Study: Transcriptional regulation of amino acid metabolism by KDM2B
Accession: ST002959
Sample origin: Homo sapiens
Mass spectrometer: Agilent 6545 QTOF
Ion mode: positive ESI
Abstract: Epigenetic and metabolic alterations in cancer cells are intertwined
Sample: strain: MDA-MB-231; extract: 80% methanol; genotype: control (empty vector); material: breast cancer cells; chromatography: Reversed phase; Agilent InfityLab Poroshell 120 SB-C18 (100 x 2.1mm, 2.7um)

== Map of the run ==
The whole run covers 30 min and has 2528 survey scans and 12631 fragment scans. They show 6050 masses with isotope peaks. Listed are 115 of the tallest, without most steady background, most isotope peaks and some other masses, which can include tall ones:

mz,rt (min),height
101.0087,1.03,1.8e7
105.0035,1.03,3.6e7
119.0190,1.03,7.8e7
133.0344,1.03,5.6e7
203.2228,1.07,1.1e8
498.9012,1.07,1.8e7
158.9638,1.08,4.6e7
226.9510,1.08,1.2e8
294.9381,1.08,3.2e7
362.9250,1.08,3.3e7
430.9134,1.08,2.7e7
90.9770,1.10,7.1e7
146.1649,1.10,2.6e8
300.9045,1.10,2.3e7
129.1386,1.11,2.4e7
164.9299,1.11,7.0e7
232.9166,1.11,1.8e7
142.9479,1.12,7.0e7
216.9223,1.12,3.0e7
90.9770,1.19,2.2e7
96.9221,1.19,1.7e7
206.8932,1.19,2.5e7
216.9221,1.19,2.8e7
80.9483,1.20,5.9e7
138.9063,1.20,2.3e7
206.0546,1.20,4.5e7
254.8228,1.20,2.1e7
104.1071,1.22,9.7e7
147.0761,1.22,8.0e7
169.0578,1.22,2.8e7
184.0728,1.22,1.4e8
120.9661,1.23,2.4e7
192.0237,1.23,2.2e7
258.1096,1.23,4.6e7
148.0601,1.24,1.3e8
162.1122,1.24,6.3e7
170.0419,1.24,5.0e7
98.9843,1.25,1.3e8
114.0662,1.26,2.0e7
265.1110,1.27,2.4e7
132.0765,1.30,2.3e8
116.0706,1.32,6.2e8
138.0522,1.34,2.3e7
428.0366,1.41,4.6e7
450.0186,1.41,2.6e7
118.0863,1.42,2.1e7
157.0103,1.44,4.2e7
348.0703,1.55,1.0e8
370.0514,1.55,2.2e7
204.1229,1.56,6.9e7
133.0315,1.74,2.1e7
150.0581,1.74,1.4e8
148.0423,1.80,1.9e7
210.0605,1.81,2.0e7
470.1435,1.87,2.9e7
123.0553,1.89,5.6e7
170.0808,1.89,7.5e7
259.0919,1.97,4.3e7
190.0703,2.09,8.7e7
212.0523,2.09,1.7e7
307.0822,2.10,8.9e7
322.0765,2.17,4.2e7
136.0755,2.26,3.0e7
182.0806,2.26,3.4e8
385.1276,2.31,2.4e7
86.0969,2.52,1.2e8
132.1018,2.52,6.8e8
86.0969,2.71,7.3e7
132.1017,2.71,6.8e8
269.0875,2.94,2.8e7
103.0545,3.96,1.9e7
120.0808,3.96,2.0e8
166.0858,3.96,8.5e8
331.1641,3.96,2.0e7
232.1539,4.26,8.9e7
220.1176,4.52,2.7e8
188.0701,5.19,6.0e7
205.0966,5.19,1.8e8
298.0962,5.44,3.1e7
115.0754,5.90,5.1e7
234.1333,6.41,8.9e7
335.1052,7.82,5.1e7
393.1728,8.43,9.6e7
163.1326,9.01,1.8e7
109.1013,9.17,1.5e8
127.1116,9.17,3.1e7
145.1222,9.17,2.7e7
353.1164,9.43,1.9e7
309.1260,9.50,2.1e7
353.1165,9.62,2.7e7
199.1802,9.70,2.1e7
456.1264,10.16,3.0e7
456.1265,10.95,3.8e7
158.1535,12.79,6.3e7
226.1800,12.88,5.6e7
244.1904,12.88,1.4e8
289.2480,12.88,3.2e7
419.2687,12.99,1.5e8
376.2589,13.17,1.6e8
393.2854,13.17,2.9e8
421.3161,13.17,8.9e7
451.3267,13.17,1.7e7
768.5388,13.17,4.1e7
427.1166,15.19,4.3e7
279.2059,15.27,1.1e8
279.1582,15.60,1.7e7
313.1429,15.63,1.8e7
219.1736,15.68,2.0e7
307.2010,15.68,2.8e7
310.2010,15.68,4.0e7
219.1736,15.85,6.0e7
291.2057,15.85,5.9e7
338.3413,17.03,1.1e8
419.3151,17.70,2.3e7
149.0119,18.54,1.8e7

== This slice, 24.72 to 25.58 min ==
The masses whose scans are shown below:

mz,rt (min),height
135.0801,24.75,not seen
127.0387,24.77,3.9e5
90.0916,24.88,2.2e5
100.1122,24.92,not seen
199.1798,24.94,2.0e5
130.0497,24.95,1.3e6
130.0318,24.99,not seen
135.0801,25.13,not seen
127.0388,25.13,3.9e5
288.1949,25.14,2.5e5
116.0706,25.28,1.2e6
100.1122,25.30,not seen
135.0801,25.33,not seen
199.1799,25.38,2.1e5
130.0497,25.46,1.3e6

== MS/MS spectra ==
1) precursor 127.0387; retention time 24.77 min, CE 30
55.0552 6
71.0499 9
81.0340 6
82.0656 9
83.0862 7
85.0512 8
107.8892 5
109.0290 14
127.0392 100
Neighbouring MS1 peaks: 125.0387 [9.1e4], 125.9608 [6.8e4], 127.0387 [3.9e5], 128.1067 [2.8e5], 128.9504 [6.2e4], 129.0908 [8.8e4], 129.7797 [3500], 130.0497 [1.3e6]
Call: Ion formula C6H7O3+; adduct and structure open.
Peak formulas, by exact mass:
  127.0392 precursor
  109.0290 C6H5O2+ (loss of H2O)
  81.0340 C5H5O+ (loss of CH2O2)
  71.0499 C4H7O+ (loss of C2O2)
  55.0552 C4H7+ (loss of C2O3)

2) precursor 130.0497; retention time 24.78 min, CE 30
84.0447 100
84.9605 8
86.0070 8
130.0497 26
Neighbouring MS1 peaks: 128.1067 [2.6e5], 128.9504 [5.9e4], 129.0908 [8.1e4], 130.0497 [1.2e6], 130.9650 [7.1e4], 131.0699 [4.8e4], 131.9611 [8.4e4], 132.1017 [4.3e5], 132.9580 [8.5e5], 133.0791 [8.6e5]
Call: Ion formula C5H8NO3+; adduct and structure open. Class: Carboxylic acids and derivatives.
Peak formulas, by exact mass:
  130.0497 precursor
  84.0447 C4H6NO+ (loss of CH2O2)

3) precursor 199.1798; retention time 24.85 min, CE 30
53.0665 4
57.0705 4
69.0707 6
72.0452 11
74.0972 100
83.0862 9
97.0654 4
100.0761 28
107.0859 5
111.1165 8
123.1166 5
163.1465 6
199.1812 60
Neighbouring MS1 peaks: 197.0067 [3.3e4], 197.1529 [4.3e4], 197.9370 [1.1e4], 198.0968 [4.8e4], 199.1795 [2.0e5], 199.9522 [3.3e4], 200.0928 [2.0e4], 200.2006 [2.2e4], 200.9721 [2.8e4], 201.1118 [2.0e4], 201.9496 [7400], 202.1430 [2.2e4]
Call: Likely formula C11H22N2O ([M+H]+, ion C11H23N2O+). Class: Organic carbonic acids and derivatives.
Peak formulas, by exact mass:
  199.1812 precursor
  123.1166 C9H15+ (loss of C2H8N2O)
  111.1165 C8H15+ (loss of C3H8N2O)
  107.0859 C8H11+
  100.0761 C5H10NO+ (loss of C6H13N)
  97.0654 C6H9O+
  83.0862 C6H11+
  74.0972 C4H12N+
  72.0452 C3H6NO+
  69.0707 C5H9+
  57.0705 C4H9+
Candidates for C11H22N2O [M+H]+, with the chance of each:
  3-cyclohexyl-1,1-diethylurea, CCN(CC)C(=O)NC1CCCCC1 (26%)
  something else (74%)

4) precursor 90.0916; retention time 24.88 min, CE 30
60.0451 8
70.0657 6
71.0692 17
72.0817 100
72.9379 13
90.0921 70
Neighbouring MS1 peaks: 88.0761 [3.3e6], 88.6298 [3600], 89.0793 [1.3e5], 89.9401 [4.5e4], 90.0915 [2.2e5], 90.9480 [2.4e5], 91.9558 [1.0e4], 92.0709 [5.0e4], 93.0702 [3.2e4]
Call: Likely formula C4H11NO ([M+H]+, ion C4H12NO+).
Peak formulas, by exact mass:
  90.0921 precursor
  72.0817 C4H10N+ (loss of H2O)
  60.0451 C2H6NO+ (loss of C2H6)
Candidates for C4H11NO [M+H]+, with the chance of each:
  Dimethylethanolamine, CN(C)CCO (28%)
  2-(ethylamino)ethanol, CCNCCO (4%)
  something else (68%)

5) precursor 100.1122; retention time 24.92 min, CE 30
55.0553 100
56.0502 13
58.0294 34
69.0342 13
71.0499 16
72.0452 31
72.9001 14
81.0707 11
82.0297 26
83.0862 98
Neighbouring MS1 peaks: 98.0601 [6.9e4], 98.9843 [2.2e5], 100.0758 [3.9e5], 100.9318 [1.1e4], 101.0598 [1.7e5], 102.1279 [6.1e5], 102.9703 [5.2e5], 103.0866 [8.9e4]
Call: Likely formula C6H13N ([M+H]+, ion C6H14N+).
Peak formulas, by exact mass:
  83.0862 C6H11+ (loss of NH3)
  56.0502 C3H6N+ (loss of C3H8)
  55.0553 C4H7+ (loss of C2H7N)
Candidates for C6H13N [M+H]+, with the chance of each:
  Cyclohexylamine, NC1CCCCC1 (43%)
  something else (57%)

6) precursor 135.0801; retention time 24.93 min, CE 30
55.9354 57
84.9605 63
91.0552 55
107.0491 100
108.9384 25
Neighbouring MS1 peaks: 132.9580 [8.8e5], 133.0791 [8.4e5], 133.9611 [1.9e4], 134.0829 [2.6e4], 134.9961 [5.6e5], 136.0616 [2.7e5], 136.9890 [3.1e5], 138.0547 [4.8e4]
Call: Ion formula C9H11O+; adduct and structure open.
Peak formulas, by exact mass:
  107.0491 C7H7O+ (loss of C2H4)
  91.0552 C7H7+ (loss of C2H4O)
Candidates for C9H10O [M+H]+, with the chance of each:
  anol, CC=Cc1ccc(O)cc1 (13%)
  5-INDANOL, Oc1ccc2c(c1)CCC2 (4%)
  something else (83%)

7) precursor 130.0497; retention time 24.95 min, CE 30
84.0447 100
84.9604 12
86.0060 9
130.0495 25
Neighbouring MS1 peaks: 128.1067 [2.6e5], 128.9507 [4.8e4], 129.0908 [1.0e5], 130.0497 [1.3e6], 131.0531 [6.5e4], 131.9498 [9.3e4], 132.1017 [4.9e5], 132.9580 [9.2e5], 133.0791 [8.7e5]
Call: Ion formula C5H8NO3+; adduct and structure open. Class: Carboxylic acids and derivatives.
Peak formulas, by exact mass:
  130.0495 precursor
  84.0447 C4H6NO+ (loss of CH2O2)

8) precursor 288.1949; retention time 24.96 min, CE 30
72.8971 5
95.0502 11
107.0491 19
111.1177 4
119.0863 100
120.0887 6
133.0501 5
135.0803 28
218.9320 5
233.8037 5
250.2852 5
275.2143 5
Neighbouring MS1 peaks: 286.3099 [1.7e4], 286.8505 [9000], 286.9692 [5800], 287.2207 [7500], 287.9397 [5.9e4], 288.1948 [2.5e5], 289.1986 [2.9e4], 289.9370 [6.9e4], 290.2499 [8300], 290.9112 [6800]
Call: Likely formula C18H22O2 ([M+NH4]+, ion C18H26NO2+). Class: Benzene and substituted derivatives.
Peak formulas, by exact mass:
  135.0803 C9H11O+
  119.0863 C9H11+
  111.1177 C8H15+
  107.0491 C7H7O+
  95.0502 C6H7O+
Candidates for C18H22O2 [M+NH4]+, with the chance of each:
  Dicumyl peroxide, CC(C)(OOC(C)(C)c1ccccc1)c1ccccc1 (10%)
  something else (90%)

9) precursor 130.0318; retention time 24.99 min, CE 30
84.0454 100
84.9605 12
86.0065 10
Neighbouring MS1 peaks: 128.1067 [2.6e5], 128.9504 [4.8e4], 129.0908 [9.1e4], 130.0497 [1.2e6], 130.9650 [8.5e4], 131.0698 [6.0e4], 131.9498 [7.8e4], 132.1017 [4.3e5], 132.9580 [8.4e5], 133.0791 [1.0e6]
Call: Ion formula C5H8NOS+; adduct and structure open.
Peak formulas, by exact mass:
  86.0065 C3H4NS+ (loss of C2H4O)
  84.0454 C4H6NO+ (loss of CH2S)

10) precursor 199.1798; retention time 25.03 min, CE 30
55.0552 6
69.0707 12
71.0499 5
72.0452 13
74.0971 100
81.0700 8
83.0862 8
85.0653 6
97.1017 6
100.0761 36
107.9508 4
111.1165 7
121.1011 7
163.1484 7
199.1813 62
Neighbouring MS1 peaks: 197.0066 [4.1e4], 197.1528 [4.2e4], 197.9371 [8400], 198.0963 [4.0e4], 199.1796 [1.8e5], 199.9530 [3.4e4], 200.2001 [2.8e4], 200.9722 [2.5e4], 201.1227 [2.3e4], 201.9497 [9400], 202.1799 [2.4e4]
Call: Likely formula C11H22N2O ([M+H]+, ion C11H23N2O+). Class: Organic carbonic acids and derivatives.
Peak formulas, by exact mass:
  199.1813 precursor
  121.1011 C9H13+
  111.1165 C8H15+ (loss of C3H8N2O)
  100.0761 C5H10NO+ (loss of C6H13N)
  97.1017 C7H13+
  85.0653 C5H9O+
  83.0862 C6H11+
  81.0700 C6H9+
  74.0971 C4H12N+
  72.0452 C3H6NO+
  71.0499 C4H7O+
  69.0707 C5H9+
  55.0552 C4H7+
Candidates for C11H22N2O [M+H]+, with the chance of each:
  3-cyclohexyl-1,1-diethylurea, CCN(CC)C(=O)NC1CCCCC1 (26%)
  something else (74%)

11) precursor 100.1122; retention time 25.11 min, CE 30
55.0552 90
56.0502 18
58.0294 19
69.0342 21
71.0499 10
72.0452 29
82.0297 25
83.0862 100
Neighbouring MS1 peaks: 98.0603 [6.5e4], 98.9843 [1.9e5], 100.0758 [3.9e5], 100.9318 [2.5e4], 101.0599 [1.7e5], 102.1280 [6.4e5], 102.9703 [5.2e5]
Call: Likely formula C6H13N ([M+H]+, ion C6H14N+).
Peak formulas, by exact mass:
  83.0862 C6H11+ (loss of NH3)
  56.0502 C3H6N+ (loss of C3H8)
  55.0552 C4H7+ (loss of C2H7N)
Candidates for C6H13N [M+H]+, with the chance of each:
  Cyclohexylamine, NC1CCCCC1 (43%)
  something else (57%)

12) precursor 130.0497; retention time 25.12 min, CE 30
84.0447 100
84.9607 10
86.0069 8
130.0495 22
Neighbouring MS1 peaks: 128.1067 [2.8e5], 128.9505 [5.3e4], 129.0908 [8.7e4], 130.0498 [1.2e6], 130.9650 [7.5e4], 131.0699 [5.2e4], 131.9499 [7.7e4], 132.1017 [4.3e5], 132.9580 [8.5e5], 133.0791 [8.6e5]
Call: Ion formula C5H8NO3+; adduct and structure open. Class: Carboxylic acids and derivatives.
Peak formulas, by exact mass:
  130.0495 precursor
  84.0447 C4H6NO+ (loss of CH2O2)

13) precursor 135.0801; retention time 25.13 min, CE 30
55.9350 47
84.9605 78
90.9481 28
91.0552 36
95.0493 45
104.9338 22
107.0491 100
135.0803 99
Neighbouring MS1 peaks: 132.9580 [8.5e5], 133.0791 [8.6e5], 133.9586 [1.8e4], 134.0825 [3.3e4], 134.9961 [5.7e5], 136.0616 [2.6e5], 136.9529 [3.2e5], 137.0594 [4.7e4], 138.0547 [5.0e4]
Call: Ion formula C9H11O+; adduct and structure open.
Peak formulas, by exact mass:
  135.0803 precursor
  107.0491 C7H7O+ (loss of C2H4)
  95.0493 C6H7O+ (loss of C3H4)
  91.0552 C7H7+ (loss of C2H4O)

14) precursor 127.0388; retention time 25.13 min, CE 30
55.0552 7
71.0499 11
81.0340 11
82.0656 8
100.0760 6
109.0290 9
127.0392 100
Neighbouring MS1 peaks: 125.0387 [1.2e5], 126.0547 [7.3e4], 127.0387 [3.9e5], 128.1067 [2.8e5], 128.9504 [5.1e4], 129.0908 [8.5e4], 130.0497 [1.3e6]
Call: Ion formula C6H7O3+; adduct and structure open.
Peak formulas, by exact mass:
  127.0392 precursor
  109.0290 C6H5O2+ (loss of H2O)
  81.0340 C5H5O+ (loss of CH2O2)
  71.0499 C4H7O+ (loss of C2O2)
  55.0552 C4H7+ (loss of C2O3)

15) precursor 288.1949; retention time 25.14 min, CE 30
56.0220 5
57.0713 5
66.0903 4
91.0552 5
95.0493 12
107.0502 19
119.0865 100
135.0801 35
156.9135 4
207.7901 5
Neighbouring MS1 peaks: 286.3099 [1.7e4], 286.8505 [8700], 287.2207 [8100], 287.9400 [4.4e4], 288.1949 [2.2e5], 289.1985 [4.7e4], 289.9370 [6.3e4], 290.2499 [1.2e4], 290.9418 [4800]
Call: Likely formula C18H22O2 ([M+NH4]+, ion C18H26NO2+). Class: Benzene and substituted derivatives.
Peak formulas, by exact mass:
  135.0801 C9H11O+
  119.0865 C9H11+
  107.0502 C7H7O+
  95.0493 C6H7O+
  91.0552 C7H7+
Candidates for C18H22O2 [M+NH4]+, with the chance of each:
  Dicumyl peroxide, CC(C)(OOC(C)(C)c1ccccc1)c1ccccc1 (10%)
  something else (90%)

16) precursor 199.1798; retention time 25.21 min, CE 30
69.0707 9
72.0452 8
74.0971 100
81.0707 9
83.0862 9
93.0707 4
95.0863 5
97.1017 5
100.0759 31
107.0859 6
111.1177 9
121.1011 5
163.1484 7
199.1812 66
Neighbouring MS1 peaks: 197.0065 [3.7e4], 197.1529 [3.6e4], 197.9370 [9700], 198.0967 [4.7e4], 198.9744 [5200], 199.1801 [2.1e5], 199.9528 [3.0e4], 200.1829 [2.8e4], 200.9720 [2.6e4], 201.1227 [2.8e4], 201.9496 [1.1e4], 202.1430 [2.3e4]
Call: Likely formula C11H22N2O ([M+H]+, ion C11H23N2O+). Class: Organic carbonic acids and derivatives.
Peak formulas, by exact mass:
  199.1812 precursor
  121.1011 C9H13+
  111.1177 C8H15+ (loss of C3H8N2O)
  107.0859 C8H11+
  100.0759 C5H10NO+ (loss of C6H13N)
  97.1017 C7H13+
  95.0863 C7H11+
  93.0707 C7H9+
  83.0862 C6H11+
  81.0707 C6H9+
  74.0971 C4H12N+
  72.0452 C3H6NO+
  69.0707 C5H9+
Candidates for C11H22N2O [M+H]+, with the chance of each:
  3-cyclohexyl-1,1-diethylurea, CCN(CC)C(=O)NC1CCCCC1 (27%)
  something else (73%)

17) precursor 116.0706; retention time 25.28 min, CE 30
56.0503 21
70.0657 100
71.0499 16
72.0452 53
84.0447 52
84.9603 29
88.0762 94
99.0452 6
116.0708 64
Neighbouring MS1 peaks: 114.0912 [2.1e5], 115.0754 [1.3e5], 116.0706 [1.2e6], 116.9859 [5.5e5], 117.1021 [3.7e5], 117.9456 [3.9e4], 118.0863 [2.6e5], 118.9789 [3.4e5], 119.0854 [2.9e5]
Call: Likely formula C5H9NO2 ([M+H]+, ion C5H10NO2+).
Peak formulas, by exact mass:
  116.0708 precursor
  99.0452 C5H7O2+ (loss of NH3)
  88.0762 C4H10NO+ (loss of CO)
  84.0447 C4H6NO+ (loss of CH4O)
  72.0452 C3H6NO+ (loss of C2H4O)
  71.0499 C4H7O+ (loss of CH3NO)
  70.0657 C4H8N+ (loss of CH2O2)
  56.0503 C3H6N+ (loss of C2H4O2)

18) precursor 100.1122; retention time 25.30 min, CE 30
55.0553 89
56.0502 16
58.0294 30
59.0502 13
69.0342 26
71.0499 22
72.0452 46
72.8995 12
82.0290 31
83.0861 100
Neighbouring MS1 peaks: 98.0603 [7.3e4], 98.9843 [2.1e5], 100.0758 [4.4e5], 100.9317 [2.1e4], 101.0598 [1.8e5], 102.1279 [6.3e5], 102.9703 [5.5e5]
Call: Likely formula C6H13N ([M+H]+, ion C6H14N+).
Peak formulas, by exact mass:
  83.0861 C6H11+ (loss of NH3)
  56.0502 C3H6N+ (loss of C3H8)
  55.0553 C4H7+ (loss of C2H7N)
Candidates for C6H13N [M+H]+, with the chance of each:
  Cyclohexylamine, NC1CCCCC1 (43%)
  something else (57%)

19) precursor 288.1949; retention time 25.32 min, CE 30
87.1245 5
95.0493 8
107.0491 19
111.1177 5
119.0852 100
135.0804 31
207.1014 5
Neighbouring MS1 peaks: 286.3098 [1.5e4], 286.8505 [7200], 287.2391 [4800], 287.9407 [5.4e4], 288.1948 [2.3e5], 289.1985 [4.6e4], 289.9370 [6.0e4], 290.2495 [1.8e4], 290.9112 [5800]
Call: Likely formula C18H22O2 ([M+NH4]+, ion C18H26NO2+). Class: Benzene and substituted derivatives.
Peak formulas, by exact mass:
  135.0804 C9H11O+
  119.0852 C9H11+
  111.1177 C8H15+
  107.0491 C7H7O+
  95.0493 C6H7O+
Candidates for C18H22O2 [M+NH4]+, with the chance of each:
  Dicumyl peroxide, CC(C)(OOC(C)(C)c1ccccc1)c1ccccc1 (10%)
  something else (90%)

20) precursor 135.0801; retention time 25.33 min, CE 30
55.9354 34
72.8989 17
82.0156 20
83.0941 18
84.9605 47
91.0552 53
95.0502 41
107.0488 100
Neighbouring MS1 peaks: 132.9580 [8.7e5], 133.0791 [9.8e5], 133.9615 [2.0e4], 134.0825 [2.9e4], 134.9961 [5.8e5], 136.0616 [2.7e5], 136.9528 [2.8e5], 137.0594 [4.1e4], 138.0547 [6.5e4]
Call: Ion formula C9H11O+; adduct and structure open.
Peak formulas, by exact mass:
  107.0488 C7H7O+ (loss of C2H4)
  95.0502 C6H7O+ (loss of C3H4)
  91.0552 C7H7+ (loss of C2H4O)

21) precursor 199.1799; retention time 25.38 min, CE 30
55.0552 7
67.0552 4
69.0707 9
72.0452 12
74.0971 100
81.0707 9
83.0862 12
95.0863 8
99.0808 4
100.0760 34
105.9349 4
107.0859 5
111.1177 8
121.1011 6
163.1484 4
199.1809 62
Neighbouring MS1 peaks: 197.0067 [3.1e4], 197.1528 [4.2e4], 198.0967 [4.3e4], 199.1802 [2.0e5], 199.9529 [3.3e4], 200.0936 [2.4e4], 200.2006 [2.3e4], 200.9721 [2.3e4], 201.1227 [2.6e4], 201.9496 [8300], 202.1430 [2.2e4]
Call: Likely formula C11H22N2O ([M+H]+, ion C11H23N2O+). Class: Organic carbonic acids and derivatives.
Peak formulas, by exact mass:
  199.1809 precursor
  121.1011 C9H13+
  111.1177 C8H15+ (loss of C3H8N2O)
  107.0859 C8H11+
  100.0760 C5H10NO+ (loss of C6H13N)
  99.0808 C6H11O+
  95.0863 C7H11+
  83.0862 C6H11+
  81.0707 C6H9+
  74.0971 C4H12N+
  72.0452 C3H6NO+
  69.0707 C5H9+
  67.0552 C5H7+
  55.0552 C4H7+
Candidates for C11H22N2O [M+H]+, with the chance of each:
  3-cyclohexyl-1,1-diethylurea, CCN(CC)C(=O)NC1CCCCC1 (27%)
  something else (73%)

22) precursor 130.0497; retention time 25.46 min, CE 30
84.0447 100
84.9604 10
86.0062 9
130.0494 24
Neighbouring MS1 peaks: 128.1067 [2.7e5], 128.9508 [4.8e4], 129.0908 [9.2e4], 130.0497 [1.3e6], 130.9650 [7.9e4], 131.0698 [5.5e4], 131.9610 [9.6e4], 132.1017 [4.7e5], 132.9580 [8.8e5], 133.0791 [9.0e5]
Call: Ion formula C5H8NO3+; adduct and structure open. Class: Carboxylic acids and derivatives.
Peak formulas, by exact mass:
  130.0494 precursor
  84.0447 C4H6NO+ (loss of CH2O2)

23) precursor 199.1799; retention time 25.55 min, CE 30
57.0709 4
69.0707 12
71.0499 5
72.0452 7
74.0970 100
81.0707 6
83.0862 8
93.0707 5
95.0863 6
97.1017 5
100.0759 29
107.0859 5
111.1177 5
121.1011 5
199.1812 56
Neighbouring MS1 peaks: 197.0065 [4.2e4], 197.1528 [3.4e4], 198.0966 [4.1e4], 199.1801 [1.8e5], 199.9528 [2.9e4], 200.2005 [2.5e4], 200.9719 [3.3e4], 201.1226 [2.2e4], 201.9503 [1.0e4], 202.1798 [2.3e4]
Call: Likely formula C11H22N2O ([M+H]+, ion C11H23N2O+). Class: Organic carbonic acids and derivatives.
Peak formulas, by exact mass:
  199.1812 precursor
  121.1011 C9H13+
  111.1177 C8H15+ (loss of C3H8N2O)
  107.0859 C8H11+
  100.0759 C5H10NO+ (loss of C6H13N)
  97.1017 C7H13+
  95.0863 C7H11+
  93.0707 C7H9+
  83.0862 C6H11+
  81.0707 C6H9+
  74.0970 C4H12N+
  72.0452 C3H6NO+
  71.0499 C4H7O+
  69.0707 C5H9+
  57.0709 C4H9+
Candidates for C11H22N2O [M+H]+, with the chance of each:
  3-cyclohexyl-1,1-diethylurea, CCN(CC)C(=O)NC1CCCCC1 (27%)
  something else (73%)

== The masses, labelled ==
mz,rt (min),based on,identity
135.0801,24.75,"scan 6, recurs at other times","C9H11O+ (not in the survey scan, so doubtful) (perhaps background, or a peak's tail)"
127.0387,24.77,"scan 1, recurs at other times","C6H7O3+ (perhaps background, or a peak's tail)"
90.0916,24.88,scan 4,probably C4H11NO [M+H]+
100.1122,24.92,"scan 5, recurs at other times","probably C6H13N [M+H]+ (not in the survey scan, so doubtful) (perhaps background, or a peak's tail)"
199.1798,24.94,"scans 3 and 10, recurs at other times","probably C11H22N2O [M+H]+ (perhaps background, or a peak's tail)"
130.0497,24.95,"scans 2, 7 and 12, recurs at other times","C5H8NO3+ (perhaps background, or a peak's tail)"
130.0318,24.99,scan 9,"C5H8NOS+ (not in the survey scan, so doubtful)"
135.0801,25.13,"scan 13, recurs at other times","C9H11O+ (not in the survey scan, so doubtful) (perhaps background, or a peak's tail)"
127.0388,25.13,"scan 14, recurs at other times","C6H7O3+ (perhaps background, or a peak's tail)"
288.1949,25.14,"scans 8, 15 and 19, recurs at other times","probably C18H22O2 [M+NH4]+ (perhaps background, or a peak's tail)"
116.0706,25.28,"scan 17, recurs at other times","probably C5H9NO2 [M+H]+ (perhaps background, or a peak's tail)"
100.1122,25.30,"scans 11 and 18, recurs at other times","probably C6H13N [M+H]+ (not in the survey scan, so doubtful) (perhaps background, or a peak's tail)"
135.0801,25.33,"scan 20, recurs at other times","C9H11O+ (not in the survey scan, so doubtful) (perhaps background, or a peak's tail)"
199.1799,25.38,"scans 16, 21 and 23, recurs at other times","probably C11H22N2O [M+H]+ (perhaps background, or a peak's tail)"
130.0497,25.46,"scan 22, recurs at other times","C5H8NO3+ (perhaps background, or a peak's tail)"